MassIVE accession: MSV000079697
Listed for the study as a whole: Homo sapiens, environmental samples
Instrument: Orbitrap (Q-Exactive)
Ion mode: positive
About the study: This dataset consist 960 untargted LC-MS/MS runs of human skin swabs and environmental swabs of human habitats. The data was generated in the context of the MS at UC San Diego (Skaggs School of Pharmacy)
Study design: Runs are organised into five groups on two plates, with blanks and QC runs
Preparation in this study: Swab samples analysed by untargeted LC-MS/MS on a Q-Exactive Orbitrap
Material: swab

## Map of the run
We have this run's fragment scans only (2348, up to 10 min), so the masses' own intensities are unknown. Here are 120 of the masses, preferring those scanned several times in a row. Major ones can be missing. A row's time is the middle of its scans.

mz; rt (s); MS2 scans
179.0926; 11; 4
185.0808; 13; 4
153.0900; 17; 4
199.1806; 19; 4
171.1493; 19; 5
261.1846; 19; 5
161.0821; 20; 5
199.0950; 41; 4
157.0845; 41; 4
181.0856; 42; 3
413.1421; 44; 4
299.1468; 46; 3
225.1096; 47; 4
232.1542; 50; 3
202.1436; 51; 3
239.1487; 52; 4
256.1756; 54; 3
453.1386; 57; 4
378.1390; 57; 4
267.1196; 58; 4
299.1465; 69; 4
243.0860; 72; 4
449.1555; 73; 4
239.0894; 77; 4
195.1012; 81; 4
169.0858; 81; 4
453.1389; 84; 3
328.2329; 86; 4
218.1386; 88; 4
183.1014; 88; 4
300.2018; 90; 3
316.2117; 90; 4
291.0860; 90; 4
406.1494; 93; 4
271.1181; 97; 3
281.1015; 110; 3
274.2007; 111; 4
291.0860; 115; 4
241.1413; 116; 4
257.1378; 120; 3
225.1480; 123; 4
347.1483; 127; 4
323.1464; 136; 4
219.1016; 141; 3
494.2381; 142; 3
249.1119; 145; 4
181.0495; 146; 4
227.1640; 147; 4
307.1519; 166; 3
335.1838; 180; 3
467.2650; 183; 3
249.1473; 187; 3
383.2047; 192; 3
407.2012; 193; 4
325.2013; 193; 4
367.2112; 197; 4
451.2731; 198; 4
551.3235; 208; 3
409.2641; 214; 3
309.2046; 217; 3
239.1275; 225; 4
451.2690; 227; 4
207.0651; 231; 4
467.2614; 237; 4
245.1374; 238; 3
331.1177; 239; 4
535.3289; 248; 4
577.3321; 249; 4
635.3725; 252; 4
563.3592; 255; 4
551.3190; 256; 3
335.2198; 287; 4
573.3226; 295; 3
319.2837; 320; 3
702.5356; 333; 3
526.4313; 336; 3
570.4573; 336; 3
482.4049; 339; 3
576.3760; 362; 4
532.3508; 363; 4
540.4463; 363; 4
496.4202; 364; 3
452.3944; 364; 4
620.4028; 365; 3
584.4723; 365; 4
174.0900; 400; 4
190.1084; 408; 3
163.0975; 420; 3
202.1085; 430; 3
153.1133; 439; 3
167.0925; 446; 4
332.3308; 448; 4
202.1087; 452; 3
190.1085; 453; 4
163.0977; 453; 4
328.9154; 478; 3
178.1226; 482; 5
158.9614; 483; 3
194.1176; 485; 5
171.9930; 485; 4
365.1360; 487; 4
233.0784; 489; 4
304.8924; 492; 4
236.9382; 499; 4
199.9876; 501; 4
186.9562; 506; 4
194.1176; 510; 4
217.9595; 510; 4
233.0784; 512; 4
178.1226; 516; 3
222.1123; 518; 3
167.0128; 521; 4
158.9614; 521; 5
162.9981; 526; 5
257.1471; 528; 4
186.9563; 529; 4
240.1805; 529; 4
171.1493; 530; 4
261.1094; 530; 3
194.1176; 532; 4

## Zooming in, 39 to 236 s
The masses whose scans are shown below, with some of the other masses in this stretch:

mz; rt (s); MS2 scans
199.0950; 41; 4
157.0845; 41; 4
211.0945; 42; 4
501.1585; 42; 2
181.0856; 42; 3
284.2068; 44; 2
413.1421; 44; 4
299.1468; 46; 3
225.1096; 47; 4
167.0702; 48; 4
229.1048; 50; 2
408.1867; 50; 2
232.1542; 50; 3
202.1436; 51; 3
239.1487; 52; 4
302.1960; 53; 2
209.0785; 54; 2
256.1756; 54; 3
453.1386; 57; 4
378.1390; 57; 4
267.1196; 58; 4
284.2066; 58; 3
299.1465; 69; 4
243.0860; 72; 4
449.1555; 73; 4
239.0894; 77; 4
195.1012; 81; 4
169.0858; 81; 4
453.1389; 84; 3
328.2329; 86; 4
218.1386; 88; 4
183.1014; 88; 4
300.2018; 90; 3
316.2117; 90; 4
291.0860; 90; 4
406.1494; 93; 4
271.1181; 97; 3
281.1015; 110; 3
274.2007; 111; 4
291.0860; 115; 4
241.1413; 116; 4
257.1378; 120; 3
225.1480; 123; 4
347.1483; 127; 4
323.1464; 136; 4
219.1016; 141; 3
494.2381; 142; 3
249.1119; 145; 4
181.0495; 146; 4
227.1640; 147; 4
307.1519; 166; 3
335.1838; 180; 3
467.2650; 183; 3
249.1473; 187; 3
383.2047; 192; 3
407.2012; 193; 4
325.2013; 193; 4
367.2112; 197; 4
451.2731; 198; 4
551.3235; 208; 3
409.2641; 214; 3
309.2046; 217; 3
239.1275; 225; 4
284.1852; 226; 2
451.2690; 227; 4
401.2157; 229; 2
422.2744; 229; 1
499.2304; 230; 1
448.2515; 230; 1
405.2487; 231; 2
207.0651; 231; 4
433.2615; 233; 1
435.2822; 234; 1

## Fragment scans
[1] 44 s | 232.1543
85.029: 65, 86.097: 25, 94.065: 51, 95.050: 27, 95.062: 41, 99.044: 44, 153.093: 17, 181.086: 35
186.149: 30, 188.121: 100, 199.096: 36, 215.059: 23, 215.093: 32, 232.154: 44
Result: The ion is C11H22NO4+.

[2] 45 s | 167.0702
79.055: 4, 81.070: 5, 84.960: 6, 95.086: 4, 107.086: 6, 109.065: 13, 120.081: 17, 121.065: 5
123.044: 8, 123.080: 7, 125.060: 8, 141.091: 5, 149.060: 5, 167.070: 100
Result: Mass differences fit H2O to 149.060, C2H2O to 125.060, CH2O2 to 121.065, C3H2O3 to 81.070. By mass alone: 125.060 C7H9O2+, 123.044 C7H7O2+, 121.065 C8H9O+, 109.065 C7H9O+, 107.086 C8H11+, 95.086 C7H11+, 81.070 C6H9+, 79.055 C6H7+.

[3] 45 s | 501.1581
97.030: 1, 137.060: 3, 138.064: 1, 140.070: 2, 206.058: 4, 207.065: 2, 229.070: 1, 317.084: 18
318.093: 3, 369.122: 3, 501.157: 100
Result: [M+Na]+ of C20H30O13; a weak lead is COc1cc(OC)c(OC2OC(COC3OCC(O)(CO)C3O)C(O)C(O)C2O)c(OC)c1 or something close to it. Class: Organooxygen compounds.
Assigned peaks:
- 501.157: precursor
- 317.084: C11H18NaO9+
- 207.065: C11H11O4+
- 206.058: C11H10O4+•
- 137.060: C8H9O2+

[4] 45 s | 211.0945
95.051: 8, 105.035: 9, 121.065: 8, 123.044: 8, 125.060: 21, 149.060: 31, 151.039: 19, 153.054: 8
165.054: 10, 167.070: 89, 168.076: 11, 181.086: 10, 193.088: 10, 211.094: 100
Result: Best ion formula, uncertain: C9H16NaO4+. This scan alone may not settle the call.

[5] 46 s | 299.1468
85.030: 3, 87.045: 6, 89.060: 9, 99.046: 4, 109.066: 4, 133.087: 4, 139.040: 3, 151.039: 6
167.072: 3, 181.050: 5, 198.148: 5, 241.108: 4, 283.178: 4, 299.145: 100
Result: Best ion formula, uncertain: C13H24NaO6+. This scan alone may not settle the call.

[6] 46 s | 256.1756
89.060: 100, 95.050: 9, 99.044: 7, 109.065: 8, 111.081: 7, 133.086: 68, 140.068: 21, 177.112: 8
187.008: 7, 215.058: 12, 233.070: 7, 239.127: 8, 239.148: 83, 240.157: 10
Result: [M+NH4]+ of C10H22O6, probably pentaethylene glycol, OCCOCCOCCOCCOCCO. Class: Organooxygen compounds.
Assigned peaks:
- 239.148: C10H23O6+ (loss of NH3)
- 177.112: C8H17O4+ (*CCOCCOCCOCCO)
- 133.086: C6H13O3+ (*CCOCCOCCO)
- 111.081: C7H11O+
- 109.065: C7H9O+
- 99.044: C5H7O2+
- 95.050: C6H7O+
- 89.060: C4H9O2+ (*CCOCCO)
Possible structures for C10H22O6 [M+NH4]+ (probability):
- 0.79 pentaethylene glycol, OCCOCCOCCOCCOCCO
- 0.21 other

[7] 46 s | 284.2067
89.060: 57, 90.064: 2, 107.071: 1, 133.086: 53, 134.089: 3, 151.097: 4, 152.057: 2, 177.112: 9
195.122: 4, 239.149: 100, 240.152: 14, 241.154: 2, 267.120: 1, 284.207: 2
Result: Tentatively 3,6,9,12,15-Pentaoxaheptadecan-1-ol, CCOCCOCCOCCOCCOCCO (C12H26O6, [M+NH4]+).
Assigned peaks:
- 284.207: precursor
- 239.149: C10H23O6+ (loss of C2H7N)
- 151.097: C6H15O4+
- 133.086: C6H13O3+
- 89.060: C4H9O2+
Possible structures for C12H26O6 [M+NH4]+ (probability):
- 0.55 3,6,9,12,15-Pentaoxaheptadecan-1-ol, CCOCCOCCOCCOCCOCCO
- 0.45 other

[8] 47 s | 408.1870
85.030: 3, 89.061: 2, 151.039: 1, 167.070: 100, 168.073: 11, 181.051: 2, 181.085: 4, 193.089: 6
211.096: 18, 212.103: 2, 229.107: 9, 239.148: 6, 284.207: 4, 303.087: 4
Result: [M+NH4]+ of C17H26O10; a weak lead is COc1cc(CC(O)CO)cc(OC)c1OC1OC(CO)C(O)C(O)C1O or something close to it.
Assigned peaks:
- 239.148: C10H23O6+
- 229.107: C11H17O5+
- 211.096: C11H15O4+
- 167.070: C9H11O3+

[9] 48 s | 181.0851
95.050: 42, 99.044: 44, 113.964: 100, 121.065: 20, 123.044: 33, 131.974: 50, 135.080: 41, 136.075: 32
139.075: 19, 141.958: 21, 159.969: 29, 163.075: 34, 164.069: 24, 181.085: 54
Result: The ion is C10H13O3+. This scan alone may not settle the call.
Assigned peaks:
- 181.085: precursor
- 163.075: C10H11O2+ (loss of H2O)
- 139.075: C8H11O2+ (loss of C2H2O)
- 123.044: C7H7O2+ (loss of C3H6O)
- 121.065: C8H9O+ (loss of C2H4O2)
- 99.044: C5H7O2+ (loss of C5H6O)
- 95.050: C6H7O+ (loss of C4H6O2)

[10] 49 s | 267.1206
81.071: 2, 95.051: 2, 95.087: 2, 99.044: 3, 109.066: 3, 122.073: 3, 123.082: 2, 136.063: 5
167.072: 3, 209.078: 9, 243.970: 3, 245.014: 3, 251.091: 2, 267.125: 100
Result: By mass alone: 99.044 C5H7O2+.

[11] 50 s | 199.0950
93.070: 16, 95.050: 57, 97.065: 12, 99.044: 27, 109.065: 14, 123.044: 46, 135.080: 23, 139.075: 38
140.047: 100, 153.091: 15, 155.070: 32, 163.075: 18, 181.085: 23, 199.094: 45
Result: Mass differences fit H2O to 181.085, 2 H2O to 163.075, CH2O2 to 153.091. By mass alone: 155.070 C8H11O3+, 123.044 C7H7O2+, 109.065 C7H9O+, 99.044 C5H7O2+, 97.065 C6H9O+, 95.050 C6H7O+, 93.070 C7H9+.

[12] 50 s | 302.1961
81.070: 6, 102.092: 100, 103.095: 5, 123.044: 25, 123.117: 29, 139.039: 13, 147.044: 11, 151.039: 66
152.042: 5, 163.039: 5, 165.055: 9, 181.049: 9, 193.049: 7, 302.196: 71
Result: [M+H]+ of C15H27NO5, probably CC1(C)CC(OC(=O)CCC(=O)O)CC(C)(C)N1CCO.
Assigned peaks:
- 302.196: precursor
- 165.055: C9H9O3+
- 163.039: C9H7O3+
- 151.039: C8H7O3+
- 147.044: C9H7O2+
- 139.039: C7H7O3+
- 123.117: C9H15+
- 123.044: C7H7O2+
- 102.092: C5H12NO+
- 81.070: C6H9+
Possible structures for C15H27NO5 [M+H]+ (probability):
- 0.70 CC1(C)CC(OC(=O)CCC(=O)O)CC(C)(C)N1CCO
- 0.30 other

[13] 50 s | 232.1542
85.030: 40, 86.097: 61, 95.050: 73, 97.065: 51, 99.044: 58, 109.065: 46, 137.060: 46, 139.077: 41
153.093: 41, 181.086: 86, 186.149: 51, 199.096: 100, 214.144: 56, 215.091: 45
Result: Best ion formula, uncertain: C11H22NO4+. Much of the strong signal is not assigned to this ion.

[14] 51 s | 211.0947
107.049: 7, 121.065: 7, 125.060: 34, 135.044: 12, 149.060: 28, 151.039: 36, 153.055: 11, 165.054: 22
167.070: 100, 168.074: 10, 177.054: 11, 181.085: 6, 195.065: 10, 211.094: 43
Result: Best ion formula, uncertain: C9H16NaO4+. This scan alone may not settle the call.

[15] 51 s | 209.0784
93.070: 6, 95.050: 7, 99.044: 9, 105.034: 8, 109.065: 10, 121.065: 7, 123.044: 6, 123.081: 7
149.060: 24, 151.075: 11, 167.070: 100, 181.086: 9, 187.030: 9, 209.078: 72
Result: Best ion formula, uncertain: C9H14NaO4+. This scan alone may not settle the call.
Assigned peaks:
- 209.078: precursor
- 167.070: C9H11O3+
- 151.075: C9H11O2+
- 149.060: C9H9O2+
- 123.044: C7H7O2+
- 121.065: C8H9O+
- 109.065: C7H9O+
- 105.034: C7H5O+
- 99.044: C5H7O2+
- 95.050: C6H7O+
- 93.070: C7H9+

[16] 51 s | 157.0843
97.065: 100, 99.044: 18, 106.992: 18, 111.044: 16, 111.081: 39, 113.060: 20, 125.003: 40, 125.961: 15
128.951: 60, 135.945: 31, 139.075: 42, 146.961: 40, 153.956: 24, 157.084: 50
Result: By mass alone: 113.060 C6H9O2+, 111.081 C7H11O+, 111.044 C6H7O2+, 99.044 C5H7O2+, 97.065 C6H9O+.

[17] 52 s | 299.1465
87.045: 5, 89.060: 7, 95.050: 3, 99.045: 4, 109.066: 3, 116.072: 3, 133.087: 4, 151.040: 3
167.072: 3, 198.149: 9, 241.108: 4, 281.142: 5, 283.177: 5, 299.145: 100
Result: Best ion formula, uncertain: C13H24NaO6+. This scan alone may not settle the call.

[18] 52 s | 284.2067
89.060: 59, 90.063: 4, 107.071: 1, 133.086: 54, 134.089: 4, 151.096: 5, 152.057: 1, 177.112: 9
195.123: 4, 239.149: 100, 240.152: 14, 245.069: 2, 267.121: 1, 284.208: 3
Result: Tentatively 3,6,9,12,15-Pentaoxaheptadecan-1-ol, CCOCCOCCOCCOCCOCCO (C12H26O6, [M+NH4]+). Class: Organooxygen compounds.
Assigned peaks:
- 284.208: precursor
- 239.149: C10H23O6+ (loss of C2H7N)
- 151.096: C6H15O4+
- 133.086: C6H13O3+
- 89.060: C4H9O2+
Possible structures for C12H26O6 [M+NH4]+ (probability):
- 0.55 3,6,9,12,15-Pentaoxaheptadecan-1-ol, CCOCCOCCOCCOCCOCCO
- 0.45 other

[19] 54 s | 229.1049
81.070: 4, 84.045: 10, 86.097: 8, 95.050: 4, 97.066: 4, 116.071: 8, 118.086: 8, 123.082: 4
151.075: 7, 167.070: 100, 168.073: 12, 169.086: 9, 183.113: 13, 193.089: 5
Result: Best ion formula, uncertain: C9H18NaO5+. Another ion of the same compound would help confirm this.

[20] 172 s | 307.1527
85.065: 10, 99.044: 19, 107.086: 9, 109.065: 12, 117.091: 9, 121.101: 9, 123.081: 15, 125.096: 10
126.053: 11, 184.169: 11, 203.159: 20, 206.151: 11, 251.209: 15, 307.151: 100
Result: Best ion formula, uncertain: C15H24NaO5+. This scan alone may not settle the call.
Assigned peaks:
- 307.151: precursor
- 121.101: C9H13+
- 117.091: C6H13O2+
- 109.065: C7H9O+
- 107.086: C8H11+
- 99.044: C5H7O2+
- 85.065: C5H9O+

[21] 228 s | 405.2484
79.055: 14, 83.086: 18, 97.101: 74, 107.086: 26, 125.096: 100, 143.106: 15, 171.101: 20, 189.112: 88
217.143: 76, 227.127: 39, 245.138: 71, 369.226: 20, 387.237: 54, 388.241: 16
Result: Best ion formula, uncertain: C20H37O8+.
Assigned peaks:
- 387.237: C20H35O7+ (loss of H2O)
- 369.226: C20H33O6+ (loss of 2 H2O)
- 245.138: C12H21O5+
- 227.127: C12H19O4+
- 217.143: C11H21O4+
- 189.112: C9H17O4+
- 171.101: C9H15O3+
- 143.106: C8H15O2+
- 107.086: C8H11+
- 97.101: C7H13+
- 83.086: C6H11+
- 79.055: C6H7+

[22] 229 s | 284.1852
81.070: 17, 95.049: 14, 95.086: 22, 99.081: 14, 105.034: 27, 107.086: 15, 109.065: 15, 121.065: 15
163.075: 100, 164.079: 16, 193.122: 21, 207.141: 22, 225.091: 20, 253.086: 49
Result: Likely formula C15H22O4 ([M+NH4]+, ion C15H26NO4+).
Assigned peaks:
- 193.122: C12H17O2+ (loss of C3H9NO2)
- 121.065: C8H9O+
- 109.065: C7H9O+
- 107.086: C8H11+
- 105.034: C7H5O+
- 99.081: C6H11O+
- 95.086: C7H11+
- 95.049: C6H7O+
- 81.070: C6H9+

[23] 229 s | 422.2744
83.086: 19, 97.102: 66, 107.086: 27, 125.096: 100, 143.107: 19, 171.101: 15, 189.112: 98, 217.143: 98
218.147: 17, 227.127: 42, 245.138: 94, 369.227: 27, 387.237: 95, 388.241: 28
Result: Best ion formula, uncertain: C20H40NO8+.
Assigned peaks:
- 387.237: C20H35O7+ (loss of H2O + NH3)
- 369.227: C20H33O6+ (loss of 2 H2O + NH3)
- 245.138: C12H21O5+
- 227.127: C12H19O4+
- 217.143: C11H21O4+
- 189.112: C9H17O4+
- 171.101: C9H15O3+
- 143.107: C8H15O2+
- 107.086: C8H11+
- 97.102: C7H13+
- 83.086: C6H11+

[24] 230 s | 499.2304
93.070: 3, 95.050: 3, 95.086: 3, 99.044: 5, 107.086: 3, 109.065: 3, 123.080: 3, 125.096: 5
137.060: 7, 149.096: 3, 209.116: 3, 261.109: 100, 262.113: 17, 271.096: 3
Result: Best ion formula, uncertain: C26H36NaO8+. This scan alone may not settle the call.
Assigned peaks:
- 261.109: C13H18NaO4+
- 137.060: C8H9O2+
- 99.044: C5H7O2+

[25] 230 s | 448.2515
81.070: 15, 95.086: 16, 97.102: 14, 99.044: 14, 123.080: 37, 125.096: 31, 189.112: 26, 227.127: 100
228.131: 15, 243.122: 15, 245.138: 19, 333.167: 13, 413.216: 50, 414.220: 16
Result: Best ion formula, uncertain: C21H38NO9+.
Assigned peaks:
- 413.216: C21H33O8+ (loss of H2O + NH3)
- 245.138: C12H21O5+
- 227.127: C12H19O4+
- 189.112: C9H17O4+
- 99.044: C5H7O2+
- 97.102: C7H13+
- 95.086: C7H11+
- 81.070: C6H9+

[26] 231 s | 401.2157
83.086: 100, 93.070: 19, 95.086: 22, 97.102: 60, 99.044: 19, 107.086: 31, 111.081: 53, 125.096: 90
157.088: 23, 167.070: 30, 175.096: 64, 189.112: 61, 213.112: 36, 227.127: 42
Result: Candidate ion formulas, none certain: C20H33O8+, score 0.42. By mass alone: 111.081 C7H11O+, 107.086 C8H11+, 99.044 C5H7O2+, 97.102 C7H13+, 95.086 C7H11+, 93.070 C7H9+, 83.086 C6H11+.

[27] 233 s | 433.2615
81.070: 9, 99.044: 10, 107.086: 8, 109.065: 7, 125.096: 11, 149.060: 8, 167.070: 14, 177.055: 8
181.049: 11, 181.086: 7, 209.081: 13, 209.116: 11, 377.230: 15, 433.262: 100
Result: Best ion formula, uncertain: C21H38NO8+. The selected precursor is its M+1 isotope peak.

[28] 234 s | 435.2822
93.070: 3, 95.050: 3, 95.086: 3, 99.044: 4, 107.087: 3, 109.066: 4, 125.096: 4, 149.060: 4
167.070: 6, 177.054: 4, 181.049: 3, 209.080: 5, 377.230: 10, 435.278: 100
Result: By mass alone: 99.044 C5H7O2+, 95.086 C7H11+, 95.050 C6H7O+, 93.070 C7H9+.

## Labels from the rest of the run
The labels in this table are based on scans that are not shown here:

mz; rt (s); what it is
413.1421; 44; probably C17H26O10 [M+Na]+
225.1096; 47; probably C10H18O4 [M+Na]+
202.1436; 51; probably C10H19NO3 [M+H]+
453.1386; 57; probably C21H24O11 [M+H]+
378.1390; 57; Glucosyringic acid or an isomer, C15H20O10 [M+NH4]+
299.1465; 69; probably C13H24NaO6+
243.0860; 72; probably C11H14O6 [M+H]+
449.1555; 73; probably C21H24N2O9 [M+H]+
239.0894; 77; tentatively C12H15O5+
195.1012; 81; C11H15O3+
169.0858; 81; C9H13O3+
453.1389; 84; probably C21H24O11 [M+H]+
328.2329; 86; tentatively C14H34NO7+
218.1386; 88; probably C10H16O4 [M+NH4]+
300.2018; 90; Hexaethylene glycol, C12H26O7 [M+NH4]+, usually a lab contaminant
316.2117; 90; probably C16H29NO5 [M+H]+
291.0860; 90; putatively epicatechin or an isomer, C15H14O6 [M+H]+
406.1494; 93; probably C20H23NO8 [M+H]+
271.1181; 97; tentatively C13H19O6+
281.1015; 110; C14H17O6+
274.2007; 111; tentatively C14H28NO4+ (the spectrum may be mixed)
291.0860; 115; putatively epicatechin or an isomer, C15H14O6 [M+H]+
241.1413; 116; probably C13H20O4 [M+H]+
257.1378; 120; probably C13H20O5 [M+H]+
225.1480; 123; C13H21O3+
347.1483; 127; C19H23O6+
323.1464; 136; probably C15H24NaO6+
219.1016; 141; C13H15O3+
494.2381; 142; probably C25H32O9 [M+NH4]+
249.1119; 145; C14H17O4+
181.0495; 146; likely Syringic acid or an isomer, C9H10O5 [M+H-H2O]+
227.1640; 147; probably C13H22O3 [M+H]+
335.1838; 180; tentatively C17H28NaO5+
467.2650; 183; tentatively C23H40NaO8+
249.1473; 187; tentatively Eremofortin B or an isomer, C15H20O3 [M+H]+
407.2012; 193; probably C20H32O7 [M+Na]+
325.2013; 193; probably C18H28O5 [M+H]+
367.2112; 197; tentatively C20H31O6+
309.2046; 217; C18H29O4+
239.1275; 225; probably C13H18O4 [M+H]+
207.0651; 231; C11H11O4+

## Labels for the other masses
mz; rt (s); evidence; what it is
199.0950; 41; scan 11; unknown
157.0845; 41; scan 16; unknown
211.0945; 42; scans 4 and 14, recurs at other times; tentatively C9H16NaO4+ (perhaps background, or a peak's tail)
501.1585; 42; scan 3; tentatively COc1cc(OC)c(OC2OC(COC3OCC(O)(CO)C3O)C(O)C(O)C2O)c(OC)c1 or an isomer, C20H30O13 [M+Na]+
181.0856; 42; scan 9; probably C10H13O3+
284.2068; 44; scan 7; tentatively 3,6,9,12,15-Pentaoxaheptadecan-1-ol, C12H26O6 [M+NH4]+, usually a lab contaminant
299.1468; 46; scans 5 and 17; tentatively C13H24NaO6+
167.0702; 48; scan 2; unknown
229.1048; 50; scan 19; tentatively C9H18NaO5+
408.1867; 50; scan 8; tentatively COc1cc(CC(O)CO)cc(OC)c1OC1OC(CO)C(O)C(O)C1O or an isomer, C17H26O10 [M+NH4]+
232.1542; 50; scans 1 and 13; probably C11H22NO4+
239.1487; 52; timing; probably [M+H]+ of the molecule that gives 256.1756 (likely pentaethylene glycol), usually a lab contaminant
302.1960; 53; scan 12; likely CC1(C)CC(OC(=O)CCC(=O)O)CC(C)(C)N1CCO, C15H27NO5 [M+H]+, usually a lab contaminant
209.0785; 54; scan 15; tentatively C9H14NaO4+
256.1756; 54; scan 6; likely pentaethylene glycol, C10H22O6 [M+NH4]+, usually a lab contaminant
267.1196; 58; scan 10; unknown
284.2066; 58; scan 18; tentatively 3,6,9,12,15-Pentaoxaheptadecan-1-ol, C12H26O6 [M+NH4]+, usually a lab contaminant
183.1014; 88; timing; probably [M+H-H2O]+ of the molecule that gives 218.1386 (C10H16O4)
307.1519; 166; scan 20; tentatively C15H24NaO5+
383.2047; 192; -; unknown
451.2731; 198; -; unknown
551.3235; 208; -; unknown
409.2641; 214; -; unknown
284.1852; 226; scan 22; probably C15H22O4 [M+NH4]+
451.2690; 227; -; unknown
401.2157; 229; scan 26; unknown
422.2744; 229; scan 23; tentatively C20H40NO8+
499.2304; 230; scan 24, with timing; probably [2M+Na]+ of the molecule that gives 239.1275 (C13H18O4)
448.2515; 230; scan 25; tentatively C21H38NO9+
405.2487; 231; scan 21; tentatively C20H37O8+
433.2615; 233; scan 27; perhaps an isotope peak of C21H38NO8+
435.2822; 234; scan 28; unknown

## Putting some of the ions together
- At 54 s, 2 masses probably come from one molecule, likely pentaethylene glycol (C10H22O6), usually a lab contaminant: 256.1756 [M+NH4]+ and 239.1487 [M+H]+.
- At 88 s, 2 masses probably come from one molecule, C10H16O4: 218.1386 [M+NH4]+ and 183.1014 [M+H-H2O]+.
- At 225 s, 2 masses probably come from one molecule, C13H18O4: 239.1275 [M+H]+ and 499.2304 [2M+Na]+.